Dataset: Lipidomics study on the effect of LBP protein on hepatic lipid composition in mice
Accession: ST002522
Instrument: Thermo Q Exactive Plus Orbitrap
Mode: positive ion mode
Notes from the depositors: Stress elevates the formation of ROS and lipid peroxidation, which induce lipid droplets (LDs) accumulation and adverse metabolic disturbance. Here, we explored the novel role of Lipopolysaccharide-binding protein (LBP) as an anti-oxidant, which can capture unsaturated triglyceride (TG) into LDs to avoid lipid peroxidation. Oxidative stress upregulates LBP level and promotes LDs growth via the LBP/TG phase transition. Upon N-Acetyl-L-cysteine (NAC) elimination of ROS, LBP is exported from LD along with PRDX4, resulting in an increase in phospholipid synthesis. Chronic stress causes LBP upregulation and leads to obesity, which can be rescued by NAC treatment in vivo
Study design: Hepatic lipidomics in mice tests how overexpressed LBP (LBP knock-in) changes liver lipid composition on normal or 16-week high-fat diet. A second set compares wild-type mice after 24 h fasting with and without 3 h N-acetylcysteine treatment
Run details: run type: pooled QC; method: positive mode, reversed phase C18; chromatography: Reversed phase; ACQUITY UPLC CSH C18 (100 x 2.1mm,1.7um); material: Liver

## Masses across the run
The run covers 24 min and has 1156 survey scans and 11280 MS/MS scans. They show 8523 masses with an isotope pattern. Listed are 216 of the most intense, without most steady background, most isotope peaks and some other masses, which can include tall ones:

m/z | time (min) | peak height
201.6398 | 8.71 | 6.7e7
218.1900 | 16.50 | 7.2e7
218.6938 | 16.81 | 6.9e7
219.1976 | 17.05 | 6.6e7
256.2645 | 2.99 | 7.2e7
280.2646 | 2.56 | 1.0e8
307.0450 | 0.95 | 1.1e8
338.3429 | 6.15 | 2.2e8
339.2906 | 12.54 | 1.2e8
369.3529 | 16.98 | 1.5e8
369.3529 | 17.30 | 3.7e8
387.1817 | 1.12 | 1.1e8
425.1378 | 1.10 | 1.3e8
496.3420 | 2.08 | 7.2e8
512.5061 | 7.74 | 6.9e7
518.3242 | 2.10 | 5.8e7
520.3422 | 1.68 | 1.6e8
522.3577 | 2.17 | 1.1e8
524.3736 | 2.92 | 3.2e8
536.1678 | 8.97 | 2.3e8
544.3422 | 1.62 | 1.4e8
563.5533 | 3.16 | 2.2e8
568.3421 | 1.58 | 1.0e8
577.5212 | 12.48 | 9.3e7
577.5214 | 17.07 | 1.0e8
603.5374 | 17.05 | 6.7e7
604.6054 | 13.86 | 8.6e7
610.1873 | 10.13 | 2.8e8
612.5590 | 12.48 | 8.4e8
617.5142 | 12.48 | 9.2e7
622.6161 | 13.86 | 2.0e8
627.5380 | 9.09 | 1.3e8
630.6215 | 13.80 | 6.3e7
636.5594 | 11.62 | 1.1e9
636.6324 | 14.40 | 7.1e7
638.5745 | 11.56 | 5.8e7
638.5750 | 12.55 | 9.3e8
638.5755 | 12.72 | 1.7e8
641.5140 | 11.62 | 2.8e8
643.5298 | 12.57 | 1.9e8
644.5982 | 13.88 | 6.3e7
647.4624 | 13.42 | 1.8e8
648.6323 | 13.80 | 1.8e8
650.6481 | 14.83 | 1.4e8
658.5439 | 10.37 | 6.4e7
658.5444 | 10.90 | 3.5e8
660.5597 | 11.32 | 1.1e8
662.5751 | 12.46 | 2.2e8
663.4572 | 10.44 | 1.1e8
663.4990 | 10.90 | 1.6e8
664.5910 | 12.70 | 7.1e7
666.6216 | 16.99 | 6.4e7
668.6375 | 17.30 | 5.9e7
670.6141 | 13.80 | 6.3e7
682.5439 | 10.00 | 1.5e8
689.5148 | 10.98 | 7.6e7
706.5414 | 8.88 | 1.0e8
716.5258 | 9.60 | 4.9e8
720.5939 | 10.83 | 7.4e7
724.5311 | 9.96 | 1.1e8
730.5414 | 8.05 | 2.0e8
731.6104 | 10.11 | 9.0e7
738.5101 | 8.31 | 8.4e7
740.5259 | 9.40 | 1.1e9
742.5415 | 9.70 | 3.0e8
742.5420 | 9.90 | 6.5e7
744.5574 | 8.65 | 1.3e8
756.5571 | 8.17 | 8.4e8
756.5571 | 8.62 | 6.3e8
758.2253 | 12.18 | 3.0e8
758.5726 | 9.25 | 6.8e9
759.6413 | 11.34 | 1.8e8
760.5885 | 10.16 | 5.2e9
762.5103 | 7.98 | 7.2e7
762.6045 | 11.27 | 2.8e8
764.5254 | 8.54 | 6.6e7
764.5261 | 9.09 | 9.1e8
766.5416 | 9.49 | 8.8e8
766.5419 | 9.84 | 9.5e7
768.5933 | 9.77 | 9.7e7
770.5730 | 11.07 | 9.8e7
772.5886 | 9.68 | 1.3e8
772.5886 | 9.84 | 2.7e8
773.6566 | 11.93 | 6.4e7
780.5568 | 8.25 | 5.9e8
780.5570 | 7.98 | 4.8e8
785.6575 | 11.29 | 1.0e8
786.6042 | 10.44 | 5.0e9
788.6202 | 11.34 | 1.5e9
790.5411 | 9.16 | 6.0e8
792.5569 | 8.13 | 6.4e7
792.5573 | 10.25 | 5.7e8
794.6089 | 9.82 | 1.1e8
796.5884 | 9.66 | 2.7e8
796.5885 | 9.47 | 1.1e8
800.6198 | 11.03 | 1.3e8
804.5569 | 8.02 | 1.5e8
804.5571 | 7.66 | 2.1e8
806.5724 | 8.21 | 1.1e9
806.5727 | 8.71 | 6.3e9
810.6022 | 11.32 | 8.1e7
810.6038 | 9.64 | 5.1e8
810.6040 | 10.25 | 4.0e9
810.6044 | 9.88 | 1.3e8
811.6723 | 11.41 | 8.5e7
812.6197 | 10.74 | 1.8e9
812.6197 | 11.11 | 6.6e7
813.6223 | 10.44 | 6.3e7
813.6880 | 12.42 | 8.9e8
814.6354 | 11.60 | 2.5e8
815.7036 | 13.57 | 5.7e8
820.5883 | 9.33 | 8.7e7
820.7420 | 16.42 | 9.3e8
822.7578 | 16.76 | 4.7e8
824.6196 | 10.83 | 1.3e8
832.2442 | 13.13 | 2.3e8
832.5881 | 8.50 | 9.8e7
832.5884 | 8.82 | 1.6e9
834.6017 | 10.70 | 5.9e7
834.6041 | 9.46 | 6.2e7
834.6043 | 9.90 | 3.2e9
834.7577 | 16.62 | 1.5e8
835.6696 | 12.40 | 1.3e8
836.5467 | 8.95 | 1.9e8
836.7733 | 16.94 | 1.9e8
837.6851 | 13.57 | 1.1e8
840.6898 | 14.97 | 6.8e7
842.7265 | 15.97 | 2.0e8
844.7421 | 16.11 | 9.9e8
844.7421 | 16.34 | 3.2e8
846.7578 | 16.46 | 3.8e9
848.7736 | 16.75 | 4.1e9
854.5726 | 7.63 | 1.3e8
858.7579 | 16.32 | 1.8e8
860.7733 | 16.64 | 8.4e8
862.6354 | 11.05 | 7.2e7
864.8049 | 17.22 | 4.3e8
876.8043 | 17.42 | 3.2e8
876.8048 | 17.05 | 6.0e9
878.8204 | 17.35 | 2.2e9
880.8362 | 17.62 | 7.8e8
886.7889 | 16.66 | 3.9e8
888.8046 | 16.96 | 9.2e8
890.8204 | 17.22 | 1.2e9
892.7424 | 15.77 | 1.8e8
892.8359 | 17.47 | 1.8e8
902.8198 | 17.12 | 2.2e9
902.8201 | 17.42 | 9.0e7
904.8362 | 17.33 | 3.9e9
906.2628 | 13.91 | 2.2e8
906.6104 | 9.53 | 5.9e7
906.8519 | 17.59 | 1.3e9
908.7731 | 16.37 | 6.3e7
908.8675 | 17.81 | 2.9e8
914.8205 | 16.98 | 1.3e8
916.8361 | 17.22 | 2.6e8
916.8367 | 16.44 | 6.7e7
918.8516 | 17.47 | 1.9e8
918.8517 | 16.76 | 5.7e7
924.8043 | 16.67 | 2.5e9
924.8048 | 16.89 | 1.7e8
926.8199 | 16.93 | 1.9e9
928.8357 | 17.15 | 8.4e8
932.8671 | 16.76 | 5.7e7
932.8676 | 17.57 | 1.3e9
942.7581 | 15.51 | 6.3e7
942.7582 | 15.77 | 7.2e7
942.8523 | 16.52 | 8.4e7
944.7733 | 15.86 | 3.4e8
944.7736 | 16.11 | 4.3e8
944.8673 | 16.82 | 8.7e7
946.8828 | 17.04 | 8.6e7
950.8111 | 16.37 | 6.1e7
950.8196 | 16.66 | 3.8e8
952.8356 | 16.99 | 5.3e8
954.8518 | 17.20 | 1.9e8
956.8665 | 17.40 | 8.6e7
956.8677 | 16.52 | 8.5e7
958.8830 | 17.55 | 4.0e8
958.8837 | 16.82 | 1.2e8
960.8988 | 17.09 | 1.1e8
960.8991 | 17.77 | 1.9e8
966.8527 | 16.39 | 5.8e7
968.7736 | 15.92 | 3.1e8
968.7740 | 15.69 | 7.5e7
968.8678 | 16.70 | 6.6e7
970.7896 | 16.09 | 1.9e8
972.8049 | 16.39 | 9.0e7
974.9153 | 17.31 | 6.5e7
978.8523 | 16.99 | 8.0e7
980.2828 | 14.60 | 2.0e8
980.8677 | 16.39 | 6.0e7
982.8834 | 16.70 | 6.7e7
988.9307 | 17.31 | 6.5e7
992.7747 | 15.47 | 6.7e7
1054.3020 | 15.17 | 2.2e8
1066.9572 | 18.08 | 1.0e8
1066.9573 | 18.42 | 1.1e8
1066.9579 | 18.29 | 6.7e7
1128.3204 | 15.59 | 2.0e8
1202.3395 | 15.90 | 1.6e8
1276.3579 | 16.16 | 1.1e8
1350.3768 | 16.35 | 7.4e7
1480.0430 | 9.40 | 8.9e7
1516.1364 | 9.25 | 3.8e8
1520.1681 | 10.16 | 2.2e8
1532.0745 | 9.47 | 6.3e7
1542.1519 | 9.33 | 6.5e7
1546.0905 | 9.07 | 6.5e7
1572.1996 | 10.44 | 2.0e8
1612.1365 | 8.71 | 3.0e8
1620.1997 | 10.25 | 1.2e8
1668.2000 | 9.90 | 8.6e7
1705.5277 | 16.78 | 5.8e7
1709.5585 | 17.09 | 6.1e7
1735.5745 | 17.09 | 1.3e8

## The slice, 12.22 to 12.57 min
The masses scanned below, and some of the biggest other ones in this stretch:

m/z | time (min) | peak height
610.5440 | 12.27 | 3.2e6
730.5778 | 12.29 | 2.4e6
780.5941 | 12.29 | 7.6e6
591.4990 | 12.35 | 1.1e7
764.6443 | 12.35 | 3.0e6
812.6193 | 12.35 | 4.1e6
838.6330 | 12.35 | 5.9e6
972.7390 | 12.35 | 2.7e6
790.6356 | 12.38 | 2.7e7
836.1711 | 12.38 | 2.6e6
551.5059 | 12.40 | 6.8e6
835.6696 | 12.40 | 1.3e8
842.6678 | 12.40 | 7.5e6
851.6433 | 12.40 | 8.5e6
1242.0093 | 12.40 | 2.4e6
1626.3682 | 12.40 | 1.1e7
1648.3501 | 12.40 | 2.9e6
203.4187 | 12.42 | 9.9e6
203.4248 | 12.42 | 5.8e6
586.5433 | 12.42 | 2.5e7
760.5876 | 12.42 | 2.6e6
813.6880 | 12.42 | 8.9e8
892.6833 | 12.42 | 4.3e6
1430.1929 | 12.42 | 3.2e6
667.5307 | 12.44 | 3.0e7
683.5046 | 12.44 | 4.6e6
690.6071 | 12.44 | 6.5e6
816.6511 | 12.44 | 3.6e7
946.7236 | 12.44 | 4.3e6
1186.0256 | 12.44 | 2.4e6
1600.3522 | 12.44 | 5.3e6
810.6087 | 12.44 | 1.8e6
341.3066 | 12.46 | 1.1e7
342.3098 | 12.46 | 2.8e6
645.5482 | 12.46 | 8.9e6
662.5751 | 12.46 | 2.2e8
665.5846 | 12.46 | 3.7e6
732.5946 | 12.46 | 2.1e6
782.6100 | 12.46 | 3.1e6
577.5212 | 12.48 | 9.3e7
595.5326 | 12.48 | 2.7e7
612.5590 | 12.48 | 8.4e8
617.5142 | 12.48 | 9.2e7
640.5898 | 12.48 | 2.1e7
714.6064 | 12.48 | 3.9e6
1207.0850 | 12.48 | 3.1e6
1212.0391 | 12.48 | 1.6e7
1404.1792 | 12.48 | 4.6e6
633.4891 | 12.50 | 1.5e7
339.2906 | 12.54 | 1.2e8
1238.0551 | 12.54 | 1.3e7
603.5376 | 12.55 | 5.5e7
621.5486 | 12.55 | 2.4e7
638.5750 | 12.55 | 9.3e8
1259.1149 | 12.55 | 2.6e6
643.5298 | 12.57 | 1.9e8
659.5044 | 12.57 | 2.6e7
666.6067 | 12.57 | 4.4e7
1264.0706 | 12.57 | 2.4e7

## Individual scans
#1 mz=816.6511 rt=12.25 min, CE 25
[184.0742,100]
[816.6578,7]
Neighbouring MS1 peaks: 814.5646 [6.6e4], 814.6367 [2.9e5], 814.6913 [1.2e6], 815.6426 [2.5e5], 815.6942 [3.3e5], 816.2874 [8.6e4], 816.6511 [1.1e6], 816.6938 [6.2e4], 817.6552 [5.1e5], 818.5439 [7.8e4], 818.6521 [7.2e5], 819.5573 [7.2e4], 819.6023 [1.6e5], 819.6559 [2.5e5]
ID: phosphatidylcholine; PC 38:1; C46H90NO8P; [M+H]+.
Fragment ions: m/z 184.0742 C5H15NO4P+; m/z 816.6578 C46H91NO8P+ precursor

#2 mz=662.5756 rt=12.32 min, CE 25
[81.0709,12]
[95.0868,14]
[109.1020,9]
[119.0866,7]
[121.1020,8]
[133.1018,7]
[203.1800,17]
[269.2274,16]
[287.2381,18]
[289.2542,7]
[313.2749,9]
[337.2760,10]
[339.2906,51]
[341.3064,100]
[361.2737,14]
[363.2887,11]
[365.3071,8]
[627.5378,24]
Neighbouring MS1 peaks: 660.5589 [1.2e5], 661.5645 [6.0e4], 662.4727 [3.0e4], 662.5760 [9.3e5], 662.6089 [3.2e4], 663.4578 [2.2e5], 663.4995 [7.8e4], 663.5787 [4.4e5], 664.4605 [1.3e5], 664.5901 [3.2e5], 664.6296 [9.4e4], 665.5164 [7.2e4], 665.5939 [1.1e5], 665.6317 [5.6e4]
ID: Ion formula probably C41H76NO5+.

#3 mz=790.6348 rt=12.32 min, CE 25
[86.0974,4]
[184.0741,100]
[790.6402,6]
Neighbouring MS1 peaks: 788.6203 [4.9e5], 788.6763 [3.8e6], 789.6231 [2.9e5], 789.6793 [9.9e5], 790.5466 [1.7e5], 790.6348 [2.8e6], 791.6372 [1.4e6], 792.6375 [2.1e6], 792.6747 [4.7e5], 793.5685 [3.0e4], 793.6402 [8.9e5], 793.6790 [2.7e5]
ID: PC 36:0, C44H88NO8P, [M+H]+; phosphatidylcholine by its class-specific fragments.
Fragment ions: m/z 86.0974 C5H12N+; m/z 184.0741 C5H15NO4P+; m/z 790.6402 C44H89NO8P+ precursor

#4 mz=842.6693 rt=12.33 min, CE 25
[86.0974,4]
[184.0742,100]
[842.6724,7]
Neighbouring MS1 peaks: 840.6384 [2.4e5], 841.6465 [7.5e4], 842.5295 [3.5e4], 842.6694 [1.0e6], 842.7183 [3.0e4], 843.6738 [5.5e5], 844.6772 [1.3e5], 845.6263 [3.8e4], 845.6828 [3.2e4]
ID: phosphatidylcholine; PC 40:2; C48H92NO8P; [M+H]+. Only the total of carbons and double bonds is known.
Fragment ions: m/z 86.0974 C5H12N+; m/z 184.0742 C5H15NO4P+; m/z 842.6724 C48H93NO8P+ precursor

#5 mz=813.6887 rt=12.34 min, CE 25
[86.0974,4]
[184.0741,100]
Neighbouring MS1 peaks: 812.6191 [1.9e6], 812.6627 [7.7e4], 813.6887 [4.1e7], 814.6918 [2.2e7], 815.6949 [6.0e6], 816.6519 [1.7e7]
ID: [M+H]+ of SM 42:2;O2, C47H93N2O6P.
Fragment ions: m/z 86.0974 C5H12N+; m/z 184.0741 C5H15NO4P+

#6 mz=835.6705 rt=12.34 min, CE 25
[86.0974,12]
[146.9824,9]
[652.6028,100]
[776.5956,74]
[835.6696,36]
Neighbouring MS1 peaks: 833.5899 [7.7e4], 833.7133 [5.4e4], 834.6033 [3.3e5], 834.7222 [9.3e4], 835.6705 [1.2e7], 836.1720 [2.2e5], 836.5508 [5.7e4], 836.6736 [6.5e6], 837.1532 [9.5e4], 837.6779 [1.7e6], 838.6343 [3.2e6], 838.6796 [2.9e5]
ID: Appears at about the same time as scan 5, and the two masses fit one molecule, C47H93N2O6P, as [M+H]+ there and [M+Na]+ here. That would make the ion C47H93N2NaO6P+.

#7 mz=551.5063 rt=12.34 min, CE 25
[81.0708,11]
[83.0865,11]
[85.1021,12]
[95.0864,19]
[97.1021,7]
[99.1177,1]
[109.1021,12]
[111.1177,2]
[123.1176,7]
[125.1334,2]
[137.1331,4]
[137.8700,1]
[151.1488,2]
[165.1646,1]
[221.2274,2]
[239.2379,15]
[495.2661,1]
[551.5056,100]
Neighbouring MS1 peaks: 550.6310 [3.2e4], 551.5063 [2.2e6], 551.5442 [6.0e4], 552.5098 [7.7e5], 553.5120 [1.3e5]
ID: Ion formula C35H67O4+; adduct and structure open. Class: Glycerolipids.
Fragment ions: m/z 81.0708 C6H9+; m/z 83.0865 C6H11+; m/z 85.1021 C6H13+; m/z 95.0864 C7H11+; m/z 97.1021 C7H13+; m/z 99.1177 C7H15+; m/z 109.1021 C8H13+; m/z 111.1177 C8H15+; m/z 123.1176 C9H15+; m/z 125.1334 C9H17+; m/z 137.1331 C10H17+; m/z 151.1488 C11H19+; m/z 165.1646 C12H21+; m/z 221.2274 C16H29+; m/z 239.2379 C16H31O+; m/z 551.5056 C35H67O4+ precursor

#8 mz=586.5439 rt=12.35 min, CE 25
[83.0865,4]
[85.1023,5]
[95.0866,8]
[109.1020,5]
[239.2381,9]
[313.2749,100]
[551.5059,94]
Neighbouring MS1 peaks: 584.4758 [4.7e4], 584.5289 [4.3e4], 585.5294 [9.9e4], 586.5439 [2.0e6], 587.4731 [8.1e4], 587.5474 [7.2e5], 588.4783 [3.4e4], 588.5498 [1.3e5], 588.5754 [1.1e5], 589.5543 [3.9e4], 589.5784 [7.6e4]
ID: Fragments are those of a diacylglycerol. Mass fits DG 16:0_16:0, C35H68O5, as [M+NH4]+.
Fragment ions: m/z 83.0865 C6H11+; m/z 85.1023 C6H13+; m/z 95.0866 C7H11+; m/z 109.1020 C8H13+; m/z 239.2381 C16H31O+; m/z 551.5059 C35H67O4+ loss of H2O + NH3

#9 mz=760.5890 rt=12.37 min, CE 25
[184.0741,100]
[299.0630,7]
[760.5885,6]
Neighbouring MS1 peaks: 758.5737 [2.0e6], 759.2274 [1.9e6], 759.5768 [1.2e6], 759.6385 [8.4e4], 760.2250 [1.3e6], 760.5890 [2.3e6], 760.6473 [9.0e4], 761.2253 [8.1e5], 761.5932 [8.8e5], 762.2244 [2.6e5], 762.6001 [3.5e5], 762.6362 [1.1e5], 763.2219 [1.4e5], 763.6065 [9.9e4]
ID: Fragments are those of a phosphatidylcholine. Mass fits PC 34:1, C42H82NO8P, as [M+H]+.
Fragment ions: m/z 184.0741 C5H15NO4P+; m/z 760.5885 C42H83NO8P+ precursor

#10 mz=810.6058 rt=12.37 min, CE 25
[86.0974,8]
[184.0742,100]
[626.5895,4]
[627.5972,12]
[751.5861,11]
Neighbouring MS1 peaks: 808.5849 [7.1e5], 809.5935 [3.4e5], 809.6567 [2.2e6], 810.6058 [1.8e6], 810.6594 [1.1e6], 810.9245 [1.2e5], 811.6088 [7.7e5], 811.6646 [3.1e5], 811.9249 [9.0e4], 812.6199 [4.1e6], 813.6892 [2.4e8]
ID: C46H85NO8P+; most likely C46H84NO8P as [M+H]+. No structure assigned. Class: Glycerophospholipids.
Fragment ions: m/z 86.0974 C5H12N+; m/z 184.0742 C5H15NO4P+; m/z 627.5972 C39H79O5+

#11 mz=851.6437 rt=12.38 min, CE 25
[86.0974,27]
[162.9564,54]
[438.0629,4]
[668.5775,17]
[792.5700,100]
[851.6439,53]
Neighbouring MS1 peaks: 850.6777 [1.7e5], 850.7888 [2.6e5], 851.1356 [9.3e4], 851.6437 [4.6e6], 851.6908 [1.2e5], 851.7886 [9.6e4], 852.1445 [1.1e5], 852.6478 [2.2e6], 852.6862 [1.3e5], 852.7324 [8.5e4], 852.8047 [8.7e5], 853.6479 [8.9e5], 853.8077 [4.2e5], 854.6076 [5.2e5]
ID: Elutes with scan 5, and the two masses fit one molecule, C47H93N2O6P, as [M+H]+ there and [M+K]+ here. [M+K]+ of SM 42:2;O2, C47H93N2O6P. Another ion of the same compound would help confirm this.
Fragment ions: m/z 86.0974 C5H12N+; m/z 162.9564 C2H5KO4P+; m/z 792.5700 C44H84KNO6P+ loss of C3H9N; m/z 851.6439 C47H93KN2O6P+ precursor

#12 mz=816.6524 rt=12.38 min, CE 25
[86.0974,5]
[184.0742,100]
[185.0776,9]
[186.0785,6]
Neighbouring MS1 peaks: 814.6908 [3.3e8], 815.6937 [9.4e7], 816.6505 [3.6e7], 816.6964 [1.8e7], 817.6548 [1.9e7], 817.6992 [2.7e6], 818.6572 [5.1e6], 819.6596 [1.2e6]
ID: Level 3: PC 38:1 | C46H90NO8P | [M+H]+.
Fragment ions: m/z 86.0974 C5H12N+; m/z 184.0742 C5H15NO4P+

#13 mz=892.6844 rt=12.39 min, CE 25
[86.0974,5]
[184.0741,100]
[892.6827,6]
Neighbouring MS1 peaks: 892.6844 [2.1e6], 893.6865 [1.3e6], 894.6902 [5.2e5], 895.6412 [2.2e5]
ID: [M+H]+ of PC 44:5, C52H94NO8P.
Fragment ions: m/z 86.0974 C5H12N+; m/z 184.0741 C5H15NO4P+; m/z 892.6827 C52H95NO8P+ precursor

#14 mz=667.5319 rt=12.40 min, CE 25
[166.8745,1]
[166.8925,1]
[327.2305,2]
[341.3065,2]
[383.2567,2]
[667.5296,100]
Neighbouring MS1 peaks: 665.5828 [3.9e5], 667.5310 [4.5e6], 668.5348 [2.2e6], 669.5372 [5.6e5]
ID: Comes out with scan 2, and together they fit one molecule, C41H72O5, as [M+NH4]+ there and [M+Na]+ here. That would make the ion C41H72NaO5+.

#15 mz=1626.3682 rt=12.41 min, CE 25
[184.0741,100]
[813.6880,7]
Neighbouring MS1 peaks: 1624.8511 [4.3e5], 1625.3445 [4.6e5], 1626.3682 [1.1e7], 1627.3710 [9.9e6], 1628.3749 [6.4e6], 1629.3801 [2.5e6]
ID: Elutes with scan 5, and the two masses fit one molecule, C47H93N2O6P, as [M+H]+ there and [2M+H]+ here. Probably SM 42:2;O2, C47H93N2O6P, as [2M+H]+. Another ion of the same compound would help confirm this.

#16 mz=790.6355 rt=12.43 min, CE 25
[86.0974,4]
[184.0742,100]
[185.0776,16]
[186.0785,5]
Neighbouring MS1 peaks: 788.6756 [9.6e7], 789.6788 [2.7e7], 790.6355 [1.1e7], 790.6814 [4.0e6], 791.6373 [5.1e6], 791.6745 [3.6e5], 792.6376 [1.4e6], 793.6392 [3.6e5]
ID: phosphatidylcholine; PC 36:0; C44H88NO8P; [M+H]+.
Fragment ions: m/z 86.0974 C5H12N+; m/z 184.0742 C5H15NO4P+

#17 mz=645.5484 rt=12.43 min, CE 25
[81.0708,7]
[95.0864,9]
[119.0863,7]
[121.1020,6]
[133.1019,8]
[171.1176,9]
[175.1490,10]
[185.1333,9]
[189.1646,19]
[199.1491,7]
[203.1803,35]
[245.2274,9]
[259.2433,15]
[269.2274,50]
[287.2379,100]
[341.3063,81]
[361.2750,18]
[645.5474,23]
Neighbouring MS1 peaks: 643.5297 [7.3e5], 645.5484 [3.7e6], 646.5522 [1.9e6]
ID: Comes out with scan 2, and together they fit one molecule, C41H72O5, as [M+NH4]+ there and [M+H]+ here. That would make the ion C41H73O5+.

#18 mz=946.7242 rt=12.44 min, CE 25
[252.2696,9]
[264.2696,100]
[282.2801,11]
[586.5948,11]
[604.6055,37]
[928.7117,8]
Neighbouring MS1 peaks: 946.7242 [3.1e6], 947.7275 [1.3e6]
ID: Ion formula C52H100NO13+; adduct and structure open.

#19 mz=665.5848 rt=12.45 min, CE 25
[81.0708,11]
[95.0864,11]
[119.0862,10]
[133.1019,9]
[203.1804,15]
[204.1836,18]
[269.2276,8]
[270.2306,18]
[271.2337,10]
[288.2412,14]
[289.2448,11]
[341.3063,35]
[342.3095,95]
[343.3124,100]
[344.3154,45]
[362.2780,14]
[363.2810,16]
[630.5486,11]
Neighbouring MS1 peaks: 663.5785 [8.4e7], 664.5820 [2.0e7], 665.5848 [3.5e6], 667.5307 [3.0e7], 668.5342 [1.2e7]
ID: Neutral losses: H2O + NH3 to 630.5486. Small ions: 133.1019 C10H13+, 119.0862 C9H11+, 95.0864 C7H11+, 81.0708 C6H9+. Formula: undetermined. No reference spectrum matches.

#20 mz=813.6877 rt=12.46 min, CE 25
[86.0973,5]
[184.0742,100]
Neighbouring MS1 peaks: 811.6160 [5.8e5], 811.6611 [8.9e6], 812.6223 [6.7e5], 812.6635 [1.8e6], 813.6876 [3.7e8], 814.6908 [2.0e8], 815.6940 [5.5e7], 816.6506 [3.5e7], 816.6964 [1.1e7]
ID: [M+H]+ of SM 42:2;O2, C47H93N2O6P.
Fragment ions: m/z 86.0973 C5H12N+; m/z 184.0742 C5H15NO4P+

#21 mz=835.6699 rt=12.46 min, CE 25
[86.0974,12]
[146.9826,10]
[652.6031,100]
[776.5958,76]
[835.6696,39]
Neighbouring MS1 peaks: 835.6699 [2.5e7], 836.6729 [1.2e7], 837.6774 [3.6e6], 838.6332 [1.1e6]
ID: Elutes with scan 5, and the two masses fit one molecule, C47H93N2O6P, as [M+H]+ there and [M+Na]+ here. [M+Na]+ of SM 42:2;O2, C47H93N2O6P.
Fragment ions: m/z 86.0974 C5H12N+; m/z 146.9826 C2H5NaO4P+; m/z 652.6031 C42H79NNaO2+; m/z 835.6696 C47H93N2NaO6P+ precursor

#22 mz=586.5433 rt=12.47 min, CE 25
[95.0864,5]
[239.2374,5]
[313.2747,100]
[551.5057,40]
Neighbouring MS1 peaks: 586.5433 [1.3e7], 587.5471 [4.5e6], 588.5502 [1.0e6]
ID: Fragments are those of a diacylglycerol. Mass fits DG 16:0_16:0, C35H68O5, as [M+NH4]+.
Fragment ions: m/z 95.0864 C7H11+; m/z 551.5057 C35H67O4+ loss of H2O + NH3

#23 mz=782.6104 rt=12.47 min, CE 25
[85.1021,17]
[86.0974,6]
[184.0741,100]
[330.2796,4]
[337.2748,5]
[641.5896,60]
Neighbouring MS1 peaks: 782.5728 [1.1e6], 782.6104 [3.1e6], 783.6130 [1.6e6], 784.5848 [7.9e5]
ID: Ion formula C45H85NO7P+; adduct and structure open. Class: Glycerophospholipids.
Fragment ions: m/z 85.1021 C6H13+; m/z 86.0974 C5H12N+; m/z 184.0741 C5H15NO4P+; m/z 641.5896 C43H77O3+

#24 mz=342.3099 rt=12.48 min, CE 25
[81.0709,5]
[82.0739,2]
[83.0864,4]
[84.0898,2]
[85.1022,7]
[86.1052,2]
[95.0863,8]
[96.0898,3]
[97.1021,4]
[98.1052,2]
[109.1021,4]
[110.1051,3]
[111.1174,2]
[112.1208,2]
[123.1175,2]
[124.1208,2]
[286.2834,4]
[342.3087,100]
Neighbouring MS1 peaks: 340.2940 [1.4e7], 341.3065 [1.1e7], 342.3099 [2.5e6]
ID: C21H41O3+; most likely C21H40O3 as [M+H]+. No structure assigned. The selected precursor is its M+1 isotope peak.

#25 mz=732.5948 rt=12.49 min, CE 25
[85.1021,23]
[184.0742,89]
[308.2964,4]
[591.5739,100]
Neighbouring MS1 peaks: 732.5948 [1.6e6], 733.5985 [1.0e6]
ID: Ion formula C41H83NO7P+; adduct and structure open.
Fragment ions: m/z 85.1021 C6H13+; m/z 184.0742 C5H15NO4P+; m/z 308.2964 C20H38NO+; m/z 591.5739 C39H75O3+

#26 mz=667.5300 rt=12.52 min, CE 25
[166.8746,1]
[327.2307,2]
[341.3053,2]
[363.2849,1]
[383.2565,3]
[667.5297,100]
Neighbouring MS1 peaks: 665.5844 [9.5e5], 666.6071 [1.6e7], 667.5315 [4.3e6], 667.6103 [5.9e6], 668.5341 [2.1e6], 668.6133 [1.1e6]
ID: This mass peaks at the same time as that of scan 2, and together they fit one molecule, C41H72O5, as [M+NH4]+ there and [M+Na]+ here. The ion is then C41H72NaO5+.

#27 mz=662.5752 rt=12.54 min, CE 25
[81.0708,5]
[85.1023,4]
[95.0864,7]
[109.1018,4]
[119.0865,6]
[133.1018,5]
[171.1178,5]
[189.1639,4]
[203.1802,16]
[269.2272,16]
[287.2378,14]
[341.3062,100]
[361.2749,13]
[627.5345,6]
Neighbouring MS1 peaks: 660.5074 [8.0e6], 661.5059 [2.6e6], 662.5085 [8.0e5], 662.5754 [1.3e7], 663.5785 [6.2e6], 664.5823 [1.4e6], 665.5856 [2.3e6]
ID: Ion formula probably C41H76NO5+.

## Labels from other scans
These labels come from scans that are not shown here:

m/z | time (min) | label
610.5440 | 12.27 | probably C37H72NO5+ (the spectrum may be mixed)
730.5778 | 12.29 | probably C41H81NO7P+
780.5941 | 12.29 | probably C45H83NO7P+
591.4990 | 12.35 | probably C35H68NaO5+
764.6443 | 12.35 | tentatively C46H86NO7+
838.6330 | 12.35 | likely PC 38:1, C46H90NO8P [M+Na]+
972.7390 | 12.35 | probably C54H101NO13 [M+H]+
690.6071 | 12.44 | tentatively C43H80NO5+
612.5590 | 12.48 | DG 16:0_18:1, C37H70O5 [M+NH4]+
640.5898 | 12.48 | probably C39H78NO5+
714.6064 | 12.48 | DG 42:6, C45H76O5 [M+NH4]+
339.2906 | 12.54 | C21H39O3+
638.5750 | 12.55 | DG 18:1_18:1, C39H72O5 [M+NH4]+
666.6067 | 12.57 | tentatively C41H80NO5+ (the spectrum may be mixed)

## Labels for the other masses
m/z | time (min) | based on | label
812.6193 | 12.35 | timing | probably [M+Na]+ of the molecule that gives 790.6356 (PC 36:0)
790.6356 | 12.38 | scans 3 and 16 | PC 36:0, C44H88NO8P [M+H]+
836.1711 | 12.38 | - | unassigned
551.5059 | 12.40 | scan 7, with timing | probably [M+H-H2O]+ of the molecule that gives 586.5433 (DG 16:0_16:0)
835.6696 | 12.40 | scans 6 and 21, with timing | probably [M+Na]+ of the molecule that gives 813.6880 (SM 42:2;O2)
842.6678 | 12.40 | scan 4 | PC 40:2, C48H92NO8P [M+H]+
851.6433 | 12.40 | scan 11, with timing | probably [M+K]+ of the molecule that gives 813.6880 (SM 42:2;O2)
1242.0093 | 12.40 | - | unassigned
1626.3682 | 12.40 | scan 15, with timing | probably [2M+H]+ of the molecule that gives 813.6880 (SM 42:2;O2)
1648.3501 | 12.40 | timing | probably [2M+Na]+ of the molecule that gives 813.6880 (SM 42:2;O2)
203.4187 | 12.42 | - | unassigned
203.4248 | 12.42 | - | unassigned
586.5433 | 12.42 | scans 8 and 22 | DG 16:0_16:0, C35H68O5 [M+NH4]+
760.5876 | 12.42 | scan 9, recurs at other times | PC 34:1, C42H82NO8P [M+H]+ (perhaps background, or a peak's tail)
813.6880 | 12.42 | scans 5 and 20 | SM 42:2;O2, C47H93N2O6P [M+H]+
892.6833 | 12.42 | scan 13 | PC 44:5, C52H94NO8P [M+H]+
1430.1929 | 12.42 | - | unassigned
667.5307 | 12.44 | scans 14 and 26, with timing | probably [M+Na]+ of the molecule that gives 662.5751 (tentatively C41H72O5)
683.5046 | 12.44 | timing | probably [M+K]+ of the molecule that gives 662.5751 (tentatively C41H72O5)
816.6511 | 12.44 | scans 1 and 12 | PC 38:1, C46H90NO8P [M+H]+
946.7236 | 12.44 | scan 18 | probably C52H100NO13+
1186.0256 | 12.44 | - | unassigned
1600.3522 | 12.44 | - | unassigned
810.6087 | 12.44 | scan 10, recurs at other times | probably C46H84NO8P [M+H]+ (perhaps background, or a peak's tail)
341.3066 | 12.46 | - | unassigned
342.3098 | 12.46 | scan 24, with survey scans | probably an isotope peak of 341.3066
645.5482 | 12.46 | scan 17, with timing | probably [M+H]+ of the molecule that gives 662.5751 (tentatively C41H72O5)
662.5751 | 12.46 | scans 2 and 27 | tentatively C41H76NO5+, which with 645.5482, 667.5307 and 683.5046 fits [M+NH4]+ of C41H72O5
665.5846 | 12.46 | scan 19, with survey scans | probably an isotope peak of 662.5751
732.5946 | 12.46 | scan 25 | C41H83NO7P+
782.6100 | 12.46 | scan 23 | C45H85NO7P+
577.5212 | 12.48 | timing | probably [M+H-H2O]+ of the molecule that gives 612.5590 (DG 16:0_18:1)
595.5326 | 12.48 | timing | probably [M+H]+ of the molecule that gives 612.5590 (DG 16:0_18:1)
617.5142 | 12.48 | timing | probably [M+Na]+ of the molecule that gives 612.5590 (DG 16:0_18:1)
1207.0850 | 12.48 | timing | probably [2M+NH4]+ of the molecule that gives 612.5590 (DG 16:0_18:1)
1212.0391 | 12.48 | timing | probably [2M+Na]+ of the molecule that gives 612.5590 (DG 16:0_18:1)
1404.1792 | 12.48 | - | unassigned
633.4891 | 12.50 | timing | probably [M+K]+ of the molecule that gives 612.5590 (DG 16:0_18:1)
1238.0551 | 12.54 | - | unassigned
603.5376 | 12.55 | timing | probably [M+H-H2O]+ of the molecule that gives 638.5750 (DG 18:1_18:1)
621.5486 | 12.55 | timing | probably [M+H]+ of the molecule that gives 638.5750 (DG 18:1_18:1)
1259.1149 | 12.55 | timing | probably [2M+NH4]+ of the molecule that gives 638.5750 (DG 18:1_18:1)
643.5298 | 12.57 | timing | probably [M+Na]+ of the molecule that gives 638.5750 (DG 18:1_18:1)
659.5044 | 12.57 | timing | probably [M+K]+ of the molecule that gives 638.5750 (DG 18:1_18:1)
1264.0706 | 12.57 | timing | probably [2M+Na]+ of the molecule that gives 638.5750 (DG 18:1_18:1)

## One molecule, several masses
- At 12.38 min, 2 masses probably come from one molecule, PC 36:0 (C44H88NO8P): 790.6356 [M+H]+ and 812.6193 [M+Na]+.
- At 12.42 min, 5 masses probably come from one molecule, SM 42:2;O2 (C47H93N2O6P): 813.6880 [M+H]+, 835.6696 [M+Na]+, 851.6433 [M+K]+, 1626.3682 [2M+H]+ and 1648.3501 [2M+Na]+.
- At 12.42 min, 2 masses probably come from one molecule, DG 16:0_16:0 (C35H68O5): 586.5433 [M+NH4]+ and 551.5059 [M+H-H2O]+.
- At 12.46 min, 4 masses probably come from one molecule, C41H72O5: 662.5751 [M+NH4]+, 645.5482 [M+H]+, 667.5307 [M+Na]+ and 683.5046 [M+K]+.
- At 12.48 min, 7 masses probably come from one molecule, DG 16:0_18:1 (C37H70O5): 612.5590 [M+NH4]+, 595.5326 [M+H]+, 617.5142 [M+Na]+, 633.4891 [M+K]+, 577.5212 [M+H-H2O]+, 1212.0391 [2M+Na]+ and 1207.0850 [2M+NH4]+.
- At 12.55 min, 7 masses probably come from one molecule, DG 18:1_18:1 (C39H72O5): 638.5750 [M+NH4]+, 621.5486 [M+H]+, 643.5298 [M+Na]+, 659.5044 [M+K]+, 603.5376 [M+H-H2O]+, 1264.0706 [2M+Na]+ and 1259.1149 [2M+NH4]+.